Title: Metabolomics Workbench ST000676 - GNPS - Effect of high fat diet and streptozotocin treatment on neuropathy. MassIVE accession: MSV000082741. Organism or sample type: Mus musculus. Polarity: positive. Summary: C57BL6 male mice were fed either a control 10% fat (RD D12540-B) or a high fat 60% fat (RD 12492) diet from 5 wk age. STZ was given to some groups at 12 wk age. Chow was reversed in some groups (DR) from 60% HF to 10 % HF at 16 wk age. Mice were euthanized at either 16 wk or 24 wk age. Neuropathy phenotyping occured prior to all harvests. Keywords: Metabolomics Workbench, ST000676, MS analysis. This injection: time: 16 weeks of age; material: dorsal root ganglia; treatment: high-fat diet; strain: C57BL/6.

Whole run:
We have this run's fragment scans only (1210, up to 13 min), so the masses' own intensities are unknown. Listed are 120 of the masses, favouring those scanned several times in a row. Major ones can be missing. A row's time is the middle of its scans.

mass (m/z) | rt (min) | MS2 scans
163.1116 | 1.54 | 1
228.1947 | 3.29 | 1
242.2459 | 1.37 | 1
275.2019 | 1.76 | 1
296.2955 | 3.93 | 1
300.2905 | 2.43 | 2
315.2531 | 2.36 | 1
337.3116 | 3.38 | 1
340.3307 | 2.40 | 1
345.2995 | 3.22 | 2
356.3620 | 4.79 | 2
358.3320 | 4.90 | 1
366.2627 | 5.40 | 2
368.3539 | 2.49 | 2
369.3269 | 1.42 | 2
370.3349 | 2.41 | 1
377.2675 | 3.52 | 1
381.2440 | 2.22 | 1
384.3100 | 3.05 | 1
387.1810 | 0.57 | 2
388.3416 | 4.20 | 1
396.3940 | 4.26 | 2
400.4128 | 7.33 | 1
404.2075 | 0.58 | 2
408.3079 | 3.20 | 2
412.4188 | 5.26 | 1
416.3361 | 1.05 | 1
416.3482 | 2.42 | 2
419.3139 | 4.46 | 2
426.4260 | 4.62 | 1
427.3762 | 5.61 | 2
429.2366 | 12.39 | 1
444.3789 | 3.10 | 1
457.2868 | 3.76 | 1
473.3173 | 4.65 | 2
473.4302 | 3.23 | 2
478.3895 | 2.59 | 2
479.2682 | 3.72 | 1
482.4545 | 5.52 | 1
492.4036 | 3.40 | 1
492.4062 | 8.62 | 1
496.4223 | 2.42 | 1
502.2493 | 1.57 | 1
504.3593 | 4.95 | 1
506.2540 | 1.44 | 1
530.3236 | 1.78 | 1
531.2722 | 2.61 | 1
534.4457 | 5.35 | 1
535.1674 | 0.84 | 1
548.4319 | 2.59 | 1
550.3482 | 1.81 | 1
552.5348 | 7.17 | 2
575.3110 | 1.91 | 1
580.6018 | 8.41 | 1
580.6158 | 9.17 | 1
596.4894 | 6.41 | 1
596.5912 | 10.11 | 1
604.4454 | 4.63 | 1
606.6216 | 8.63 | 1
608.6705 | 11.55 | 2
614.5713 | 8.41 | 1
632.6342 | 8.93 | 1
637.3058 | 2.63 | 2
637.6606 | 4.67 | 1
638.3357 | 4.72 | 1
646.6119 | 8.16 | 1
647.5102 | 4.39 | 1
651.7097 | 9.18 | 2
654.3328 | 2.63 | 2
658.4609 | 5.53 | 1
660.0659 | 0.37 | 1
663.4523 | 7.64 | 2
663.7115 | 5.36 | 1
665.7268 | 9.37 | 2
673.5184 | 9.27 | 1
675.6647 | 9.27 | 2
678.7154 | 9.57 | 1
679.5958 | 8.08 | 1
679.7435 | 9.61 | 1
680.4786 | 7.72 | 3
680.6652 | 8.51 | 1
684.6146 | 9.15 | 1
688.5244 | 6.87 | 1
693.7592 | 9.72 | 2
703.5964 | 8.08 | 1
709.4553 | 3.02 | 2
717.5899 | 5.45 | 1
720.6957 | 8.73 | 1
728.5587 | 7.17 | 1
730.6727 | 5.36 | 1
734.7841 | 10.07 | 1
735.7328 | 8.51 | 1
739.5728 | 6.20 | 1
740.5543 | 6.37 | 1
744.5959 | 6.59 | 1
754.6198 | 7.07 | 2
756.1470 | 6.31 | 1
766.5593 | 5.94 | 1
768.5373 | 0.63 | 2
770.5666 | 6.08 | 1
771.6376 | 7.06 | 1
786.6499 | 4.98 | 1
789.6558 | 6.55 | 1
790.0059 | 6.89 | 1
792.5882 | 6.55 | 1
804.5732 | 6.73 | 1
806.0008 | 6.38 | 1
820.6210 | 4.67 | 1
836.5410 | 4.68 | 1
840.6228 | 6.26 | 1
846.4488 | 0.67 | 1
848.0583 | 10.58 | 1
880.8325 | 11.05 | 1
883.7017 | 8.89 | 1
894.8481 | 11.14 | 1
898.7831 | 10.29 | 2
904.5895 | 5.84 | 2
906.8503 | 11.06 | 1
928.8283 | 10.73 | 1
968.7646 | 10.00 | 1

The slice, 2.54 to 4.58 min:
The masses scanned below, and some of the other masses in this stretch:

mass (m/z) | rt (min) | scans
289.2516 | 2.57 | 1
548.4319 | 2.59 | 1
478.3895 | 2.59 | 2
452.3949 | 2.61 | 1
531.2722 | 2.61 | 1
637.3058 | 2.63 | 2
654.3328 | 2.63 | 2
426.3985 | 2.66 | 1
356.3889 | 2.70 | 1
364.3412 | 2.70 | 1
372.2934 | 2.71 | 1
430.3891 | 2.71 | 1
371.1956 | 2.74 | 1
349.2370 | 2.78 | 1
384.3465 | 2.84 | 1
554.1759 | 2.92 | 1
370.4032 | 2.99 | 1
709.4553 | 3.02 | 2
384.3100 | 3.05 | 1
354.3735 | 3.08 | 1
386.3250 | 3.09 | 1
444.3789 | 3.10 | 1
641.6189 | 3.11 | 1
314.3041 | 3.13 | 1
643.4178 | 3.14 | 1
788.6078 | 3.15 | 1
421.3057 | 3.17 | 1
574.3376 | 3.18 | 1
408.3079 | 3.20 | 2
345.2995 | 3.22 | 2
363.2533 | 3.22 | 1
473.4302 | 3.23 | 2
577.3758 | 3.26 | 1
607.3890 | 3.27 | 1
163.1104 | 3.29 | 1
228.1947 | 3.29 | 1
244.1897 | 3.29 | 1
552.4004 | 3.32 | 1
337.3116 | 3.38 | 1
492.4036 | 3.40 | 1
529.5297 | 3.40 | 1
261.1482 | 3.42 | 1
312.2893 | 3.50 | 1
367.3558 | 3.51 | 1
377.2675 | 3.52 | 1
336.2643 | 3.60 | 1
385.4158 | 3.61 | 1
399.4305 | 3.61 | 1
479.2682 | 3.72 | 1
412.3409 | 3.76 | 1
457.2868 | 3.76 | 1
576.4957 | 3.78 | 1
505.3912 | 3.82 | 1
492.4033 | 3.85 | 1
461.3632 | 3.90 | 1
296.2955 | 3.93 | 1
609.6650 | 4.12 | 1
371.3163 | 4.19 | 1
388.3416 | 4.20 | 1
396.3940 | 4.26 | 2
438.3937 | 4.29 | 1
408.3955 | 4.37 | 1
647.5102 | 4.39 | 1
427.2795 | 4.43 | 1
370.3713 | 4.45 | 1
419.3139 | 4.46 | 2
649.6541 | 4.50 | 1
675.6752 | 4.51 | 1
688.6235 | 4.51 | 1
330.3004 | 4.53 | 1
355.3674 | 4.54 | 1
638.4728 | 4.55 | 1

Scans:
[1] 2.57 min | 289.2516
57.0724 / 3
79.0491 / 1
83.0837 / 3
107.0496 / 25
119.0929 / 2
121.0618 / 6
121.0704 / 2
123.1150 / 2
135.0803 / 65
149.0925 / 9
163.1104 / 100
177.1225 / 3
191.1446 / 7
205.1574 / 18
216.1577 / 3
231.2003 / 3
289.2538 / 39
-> The ion is C20H33O+. (p = 0.99).
Annotated peaks: m/z 107.0496 C7H7O+; m/z 135.0803 C9H11O+; m/z 163.1104 C11H15O+; m/z 205.1574 C14H21O+; m/z 289.2538 C20H33O+ precursor

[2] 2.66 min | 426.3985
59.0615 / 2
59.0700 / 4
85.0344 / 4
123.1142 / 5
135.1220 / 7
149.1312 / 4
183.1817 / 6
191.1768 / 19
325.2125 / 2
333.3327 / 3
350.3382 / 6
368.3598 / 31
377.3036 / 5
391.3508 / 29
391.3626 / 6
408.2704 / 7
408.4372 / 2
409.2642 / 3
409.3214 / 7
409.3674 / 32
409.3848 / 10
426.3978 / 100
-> Losses from the precursor: H2O + NH3 to 391.3626. Fragments with one fitting formula: 149.1312 C11H17+. No formula scored well. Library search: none.

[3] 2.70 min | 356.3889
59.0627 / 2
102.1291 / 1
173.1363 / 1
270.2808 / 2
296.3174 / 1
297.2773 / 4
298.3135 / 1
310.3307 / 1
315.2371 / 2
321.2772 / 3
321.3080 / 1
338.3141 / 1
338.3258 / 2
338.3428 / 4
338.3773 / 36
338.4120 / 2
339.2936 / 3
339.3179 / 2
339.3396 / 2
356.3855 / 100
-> Ion C23H50NO+, likely [M+H]+ of C23H49NO; structure open. This scan alone may not settle the call. (p = 0.86).
Structure candidates for C23H49NO [M+H]+, most likely first: 1-(icosylamino)propan-2-ol, CCCCCCCCCCCCCCCCCCCCNCC(C)O, p=0.15; 1-aminotricosan-2-ol, CCCCCCCCCCCCCCCCCCCCCC(O)CN, p=0.09; 18-(pentylamino)octadecan-7-ol, CCCCCCC(O)CCCCCCCCCCCNCCCCC, p=0.09; other, p=0.67
Annotated peaks: m/z 338.3773 C23H48N+; m/z 356.3855 C23H50NO+ precursor

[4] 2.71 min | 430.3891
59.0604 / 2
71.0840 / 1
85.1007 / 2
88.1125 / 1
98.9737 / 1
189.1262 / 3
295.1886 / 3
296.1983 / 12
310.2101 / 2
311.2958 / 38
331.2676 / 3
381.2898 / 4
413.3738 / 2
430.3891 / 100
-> Ion formula probably C25H52NO4+. This scan alone may not settle the call.

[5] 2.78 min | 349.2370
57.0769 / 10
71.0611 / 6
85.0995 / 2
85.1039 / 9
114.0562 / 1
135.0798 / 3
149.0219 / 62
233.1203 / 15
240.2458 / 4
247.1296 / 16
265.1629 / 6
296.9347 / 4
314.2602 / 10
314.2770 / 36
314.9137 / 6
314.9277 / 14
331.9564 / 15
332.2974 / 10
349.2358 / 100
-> The ion is C21H33O4+. This scan alone may not settle the call.

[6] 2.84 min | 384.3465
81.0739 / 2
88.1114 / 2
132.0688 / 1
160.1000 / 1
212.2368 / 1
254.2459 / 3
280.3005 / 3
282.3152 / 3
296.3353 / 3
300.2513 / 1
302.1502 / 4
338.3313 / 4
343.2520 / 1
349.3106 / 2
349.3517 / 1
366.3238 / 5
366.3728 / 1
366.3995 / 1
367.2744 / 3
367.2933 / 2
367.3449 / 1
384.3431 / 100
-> Losses from the precursor: H2O + NH3 to 349.3106. Fragments with one fitting formula: 88.1114 C5H14N+. No formula scored well. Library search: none.

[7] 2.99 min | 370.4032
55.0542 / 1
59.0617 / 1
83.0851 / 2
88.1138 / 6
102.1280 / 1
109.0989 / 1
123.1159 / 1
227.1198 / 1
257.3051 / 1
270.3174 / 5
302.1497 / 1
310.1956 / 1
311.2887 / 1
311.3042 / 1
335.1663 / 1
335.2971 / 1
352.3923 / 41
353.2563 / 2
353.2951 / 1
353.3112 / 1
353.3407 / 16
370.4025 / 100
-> Ion C24H52NO+, likely [M+H]+ of C24H51NO; structure open. (p = 0.94).
Annotated peaks: m/z 83.0851 C6H11+; m/z 352.3923 C24H50N+; m/z 370.4025 C24H52NO+ precursor

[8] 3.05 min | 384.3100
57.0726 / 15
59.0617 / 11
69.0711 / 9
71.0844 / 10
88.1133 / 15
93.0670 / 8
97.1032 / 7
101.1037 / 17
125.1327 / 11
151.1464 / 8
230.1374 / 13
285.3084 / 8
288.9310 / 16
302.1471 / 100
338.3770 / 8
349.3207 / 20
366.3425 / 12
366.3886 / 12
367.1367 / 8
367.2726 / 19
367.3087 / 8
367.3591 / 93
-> Ion formula probably C22H42NO4+. This scan alone may not settle the call.

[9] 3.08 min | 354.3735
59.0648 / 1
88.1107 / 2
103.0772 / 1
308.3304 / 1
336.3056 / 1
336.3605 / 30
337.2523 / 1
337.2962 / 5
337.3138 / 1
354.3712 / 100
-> Ion formula probably C23H48NO+. This scan alone may not settle the call. (p = 0.74).
Annotated peaks: m/z 308.3304 C21H42N+; m/z 336.3605 C23H46N+; m/z 354.3712 C23H48NO+ precursor

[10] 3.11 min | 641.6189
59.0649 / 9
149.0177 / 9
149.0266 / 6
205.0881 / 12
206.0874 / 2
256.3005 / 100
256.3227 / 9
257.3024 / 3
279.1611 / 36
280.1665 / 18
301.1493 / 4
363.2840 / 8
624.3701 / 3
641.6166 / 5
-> Ranked ion formulas (unconfirmed): C39H81N2O4+, score 0.56. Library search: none.

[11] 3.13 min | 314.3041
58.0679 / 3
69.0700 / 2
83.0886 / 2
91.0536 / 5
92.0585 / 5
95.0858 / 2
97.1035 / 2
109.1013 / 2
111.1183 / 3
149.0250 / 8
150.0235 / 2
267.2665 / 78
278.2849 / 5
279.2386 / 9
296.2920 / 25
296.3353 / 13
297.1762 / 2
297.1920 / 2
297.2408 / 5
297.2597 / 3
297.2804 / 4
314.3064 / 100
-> The ion is C19H40NO2+. (p = 0.93).
Annotated peaks: m/z 91.0536 C7H7+; m/z 267.2665 C18H35O+; m/z 278.2849 C19H36N+; m/z 314.3064 C19H40NO2+ precursor

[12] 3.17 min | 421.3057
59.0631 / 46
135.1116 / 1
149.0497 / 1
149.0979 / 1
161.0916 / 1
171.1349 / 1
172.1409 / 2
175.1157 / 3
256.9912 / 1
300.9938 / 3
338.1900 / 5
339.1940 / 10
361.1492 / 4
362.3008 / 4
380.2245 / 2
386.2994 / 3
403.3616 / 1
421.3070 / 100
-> Ion formula probably C27H42NaO2+. This ion alone may not settle the call.

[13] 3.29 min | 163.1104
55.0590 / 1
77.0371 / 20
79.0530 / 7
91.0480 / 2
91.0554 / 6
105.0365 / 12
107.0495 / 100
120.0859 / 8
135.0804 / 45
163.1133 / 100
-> Fragments with one fitting formula: 135.0804 C9H11O+, 107.0495 C7H7O+. No formula scored well. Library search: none.

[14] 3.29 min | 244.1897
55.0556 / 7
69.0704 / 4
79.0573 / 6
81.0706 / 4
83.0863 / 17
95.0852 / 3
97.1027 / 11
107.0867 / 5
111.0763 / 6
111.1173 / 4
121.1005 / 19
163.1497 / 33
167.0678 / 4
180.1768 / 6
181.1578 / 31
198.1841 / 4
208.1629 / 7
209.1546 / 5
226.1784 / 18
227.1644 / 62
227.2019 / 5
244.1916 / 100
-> The ion is C13H26NO3+. (p = 1.00).
Structure candidates for C13H25NO3 [M+H]+, most likely first: 13-amino-13-oxotridecanoic acid, NC(=O)CCCCCCCCCCCC(=O)O (in silico), p=0.11; other, p=0.89
Annotated peaks: m/z 69.0704 C5H9+; m/z 81.0706 C6H9+; m/z 83.0863 C6H11+; m/z 95.0852 C7H11+; m/z 111.1173 C8H15+; m/z 121.1005 C9H13+; m/z 181.1578 C12H21O+; m/z 198.1841 C12H24NO+; m/z 226.1784 C13H24NO2+; m/z 227.1644 C13H23O3+; m/z 244.1916 C13H26NO3+ precursor

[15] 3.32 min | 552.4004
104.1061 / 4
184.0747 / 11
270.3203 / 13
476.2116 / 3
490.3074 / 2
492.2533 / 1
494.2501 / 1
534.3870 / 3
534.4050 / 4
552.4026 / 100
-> The ion is C28H59NO7P+.

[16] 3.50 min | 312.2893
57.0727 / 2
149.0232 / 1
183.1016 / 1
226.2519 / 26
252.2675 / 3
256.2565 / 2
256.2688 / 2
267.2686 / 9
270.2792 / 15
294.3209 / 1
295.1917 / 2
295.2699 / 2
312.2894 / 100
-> Ion formula probably C19H38NO2+. (p = 0.75).
Annotated peaks: m/z 226.2519 C15H32N+; m/z 252.2675 C17H34N+; m/z 267.2686 C18H35O+; m/z 270.2792 C17H36NO+; m/z 312.2894 C19H38NO2+ precursor

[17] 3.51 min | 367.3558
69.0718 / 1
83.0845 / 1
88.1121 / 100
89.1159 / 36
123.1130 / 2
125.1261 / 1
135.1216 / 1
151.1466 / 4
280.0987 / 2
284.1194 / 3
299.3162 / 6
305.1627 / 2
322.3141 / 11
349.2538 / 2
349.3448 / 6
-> Ion formula probably C24H47O2+.

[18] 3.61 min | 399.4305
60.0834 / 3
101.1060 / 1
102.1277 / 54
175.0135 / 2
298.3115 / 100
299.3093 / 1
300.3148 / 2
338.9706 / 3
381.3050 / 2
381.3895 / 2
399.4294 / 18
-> Ranked ion formulas (unconfirmed): C25H55N2O+, score 0.60. The first would be C25H54N2O as [M+H]+. Assuming C25H55N2O+: peaks explained: 298.3115 C19H40NO+, 102.1277 C6H16N+. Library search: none.

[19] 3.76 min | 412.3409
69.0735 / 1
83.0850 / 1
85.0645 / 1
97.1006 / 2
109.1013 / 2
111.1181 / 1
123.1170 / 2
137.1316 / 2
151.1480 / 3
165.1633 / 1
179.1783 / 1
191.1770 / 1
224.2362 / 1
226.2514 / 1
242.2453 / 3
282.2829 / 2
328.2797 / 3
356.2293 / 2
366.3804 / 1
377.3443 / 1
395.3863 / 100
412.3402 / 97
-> Ion formula probably C24H46NO4+. This ion alone may not settle the call.

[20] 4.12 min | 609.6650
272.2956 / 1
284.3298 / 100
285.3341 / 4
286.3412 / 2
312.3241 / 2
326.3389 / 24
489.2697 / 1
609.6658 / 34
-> Ranked ion formulas (unconfirmed): C40H85N2O+, score 0.32. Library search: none.

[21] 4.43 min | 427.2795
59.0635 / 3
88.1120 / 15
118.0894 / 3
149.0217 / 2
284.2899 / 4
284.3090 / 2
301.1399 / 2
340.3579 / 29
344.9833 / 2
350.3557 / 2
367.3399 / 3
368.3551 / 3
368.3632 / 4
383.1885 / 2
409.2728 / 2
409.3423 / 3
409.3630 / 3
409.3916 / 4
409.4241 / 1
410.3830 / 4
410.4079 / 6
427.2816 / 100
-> Ion formula probably C25H40NaO4+. This ion alone may not settle the call.

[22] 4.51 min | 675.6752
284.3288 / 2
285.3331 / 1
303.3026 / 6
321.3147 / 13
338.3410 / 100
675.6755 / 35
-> The ion is C44H87N2O2+. (p = 0.98). Likely class: Fatty Acyls.
Annotated peaks: m/z 303.3026 C22H39+; m/z 321.3147 C22H41O+; m/z 338.3410 C22H44NO+; m/z 675.6755 C44H87N2O2+ precursor

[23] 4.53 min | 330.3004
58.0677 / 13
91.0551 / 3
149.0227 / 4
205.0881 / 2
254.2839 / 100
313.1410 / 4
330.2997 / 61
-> Ion formula probably C19H40NO3+. (p = 0.54).
Annotated peaks: m/z 254.2839 C17H36N+; m/z 330.2997 C19H40NO3+ precursor

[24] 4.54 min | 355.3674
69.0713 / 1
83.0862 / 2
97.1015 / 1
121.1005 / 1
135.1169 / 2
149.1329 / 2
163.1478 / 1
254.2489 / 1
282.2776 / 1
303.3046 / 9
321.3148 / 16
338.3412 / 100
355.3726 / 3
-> The ion is C22H47N2O+. (p = 0.97).
Annotated peaks: m/z 338.3412 C22H44NO+

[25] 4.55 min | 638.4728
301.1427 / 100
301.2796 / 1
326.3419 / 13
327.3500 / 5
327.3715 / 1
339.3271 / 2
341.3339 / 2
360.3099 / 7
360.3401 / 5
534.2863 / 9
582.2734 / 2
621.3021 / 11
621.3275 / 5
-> Ranked ion formulas (unconfirmed): C33H69NO8P+, score 0.40. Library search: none.

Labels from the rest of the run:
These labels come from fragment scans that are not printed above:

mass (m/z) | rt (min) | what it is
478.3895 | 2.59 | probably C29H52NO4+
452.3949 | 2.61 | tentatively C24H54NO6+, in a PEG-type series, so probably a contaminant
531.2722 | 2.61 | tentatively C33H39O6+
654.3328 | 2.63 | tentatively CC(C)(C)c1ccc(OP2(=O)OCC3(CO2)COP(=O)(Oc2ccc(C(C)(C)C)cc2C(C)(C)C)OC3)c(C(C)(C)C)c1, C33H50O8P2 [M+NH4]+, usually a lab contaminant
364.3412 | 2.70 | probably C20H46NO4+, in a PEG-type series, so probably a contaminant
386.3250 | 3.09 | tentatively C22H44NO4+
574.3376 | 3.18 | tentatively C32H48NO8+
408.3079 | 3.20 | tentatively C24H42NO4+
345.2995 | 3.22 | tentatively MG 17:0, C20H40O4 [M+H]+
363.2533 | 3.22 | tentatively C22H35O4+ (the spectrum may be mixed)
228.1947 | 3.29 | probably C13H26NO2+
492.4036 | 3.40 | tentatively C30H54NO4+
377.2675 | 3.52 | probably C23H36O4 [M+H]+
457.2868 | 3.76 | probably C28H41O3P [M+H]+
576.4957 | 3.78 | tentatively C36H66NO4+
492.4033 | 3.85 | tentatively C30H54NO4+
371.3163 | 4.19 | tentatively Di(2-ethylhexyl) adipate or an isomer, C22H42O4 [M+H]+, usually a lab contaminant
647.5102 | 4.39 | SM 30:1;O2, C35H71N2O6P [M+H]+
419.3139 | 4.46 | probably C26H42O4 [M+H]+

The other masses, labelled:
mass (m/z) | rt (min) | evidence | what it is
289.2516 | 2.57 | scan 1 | C20H33O+
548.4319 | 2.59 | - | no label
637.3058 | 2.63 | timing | probably [M+H]+ of the molecule that gives 654.3328 (C33H50O8P2), usually a lab contaminant
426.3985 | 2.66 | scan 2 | no label
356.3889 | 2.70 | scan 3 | probably C23H49NO [M+H]+
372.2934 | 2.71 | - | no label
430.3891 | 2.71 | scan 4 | tentatively C25H52NO4+
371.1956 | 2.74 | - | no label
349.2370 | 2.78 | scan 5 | probably C21H33O4+
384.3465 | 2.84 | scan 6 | no label
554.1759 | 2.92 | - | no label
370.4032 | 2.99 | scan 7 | probably C24H51NO [M+H]+
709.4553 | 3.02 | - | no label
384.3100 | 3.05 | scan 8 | tentatively C22H42NO4+
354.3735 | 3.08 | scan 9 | tentatively C23H48NO+
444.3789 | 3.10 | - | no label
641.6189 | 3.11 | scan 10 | no label
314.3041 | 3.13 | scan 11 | C19H40NO2+
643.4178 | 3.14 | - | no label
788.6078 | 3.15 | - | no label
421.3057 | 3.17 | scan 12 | tentatively C27H42NaO2+
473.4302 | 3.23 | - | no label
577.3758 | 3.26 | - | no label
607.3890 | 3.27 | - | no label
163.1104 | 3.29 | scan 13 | no label
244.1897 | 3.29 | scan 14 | C13H26NO3+
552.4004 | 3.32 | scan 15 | probably C28H59NO7P+
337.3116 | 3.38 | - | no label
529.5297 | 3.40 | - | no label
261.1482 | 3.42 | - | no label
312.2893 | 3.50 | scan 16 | tentatively C19H38NO2+
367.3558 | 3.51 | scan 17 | tentatively C24H47O2+
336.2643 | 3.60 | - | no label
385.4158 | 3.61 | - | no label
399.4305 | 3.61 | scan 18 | no label
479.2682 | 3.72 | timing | probably [M+Na]+ of the molecule that gives 457.2868 (C28H41O3P)
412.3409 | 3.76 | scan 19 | tentatively C24H46NO4+
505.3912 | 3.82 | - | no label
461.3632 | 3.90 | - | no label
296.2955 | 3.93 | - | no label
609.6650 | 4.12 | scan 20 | no label
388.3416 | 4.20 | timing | probably [M+NH4]+ of the molecule that gives 371.3163 (tentatively Di(2-ethylhexyl) adipate or an isomer), usually a lab contaminant
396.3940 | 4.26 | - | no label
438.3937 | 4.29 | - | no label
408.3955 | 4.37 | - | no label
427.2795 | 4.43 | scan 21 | tentatively C25H40NaO4+
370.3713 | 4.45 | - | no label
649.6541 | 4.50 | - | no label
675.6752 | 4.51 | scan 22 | C44H87N2O2+
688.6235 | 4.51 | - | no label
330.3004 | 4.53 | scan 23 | tentatively C19H40NO3+
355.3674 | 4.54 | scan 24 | C22H47N2O+
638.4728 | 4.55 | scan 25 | no label

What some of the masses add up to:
- At 2.63 min, 2 masses probably come from one molecule, tentatively CC(C)(C)c1ccc(OP2(=O)OCC3(CO2)COP(=O)(Oc2ccc(C(C)(C)C)cc2C(C)(C)C)OC3)c(C(C)(C)C)c1 (C33H50O8P2), usually a lab contaminant: 654.3328 [M+NH4]+ and 637.3058 [M+H]+.
- At 3.76 min, 2 masses probably come from one molecule, C28H41O3P: 457.2868 [M+H]+ and 479.2682 [M+Na]+.
- At 4.19 min, 2 masses probably come from one molecule, tentatively Di(2-ethylhexyl) adipate or an isomer (C22H42O4), usually a lab contaminant: 371.3163 [M+H]+ and 388.3416 [M+NH4]+.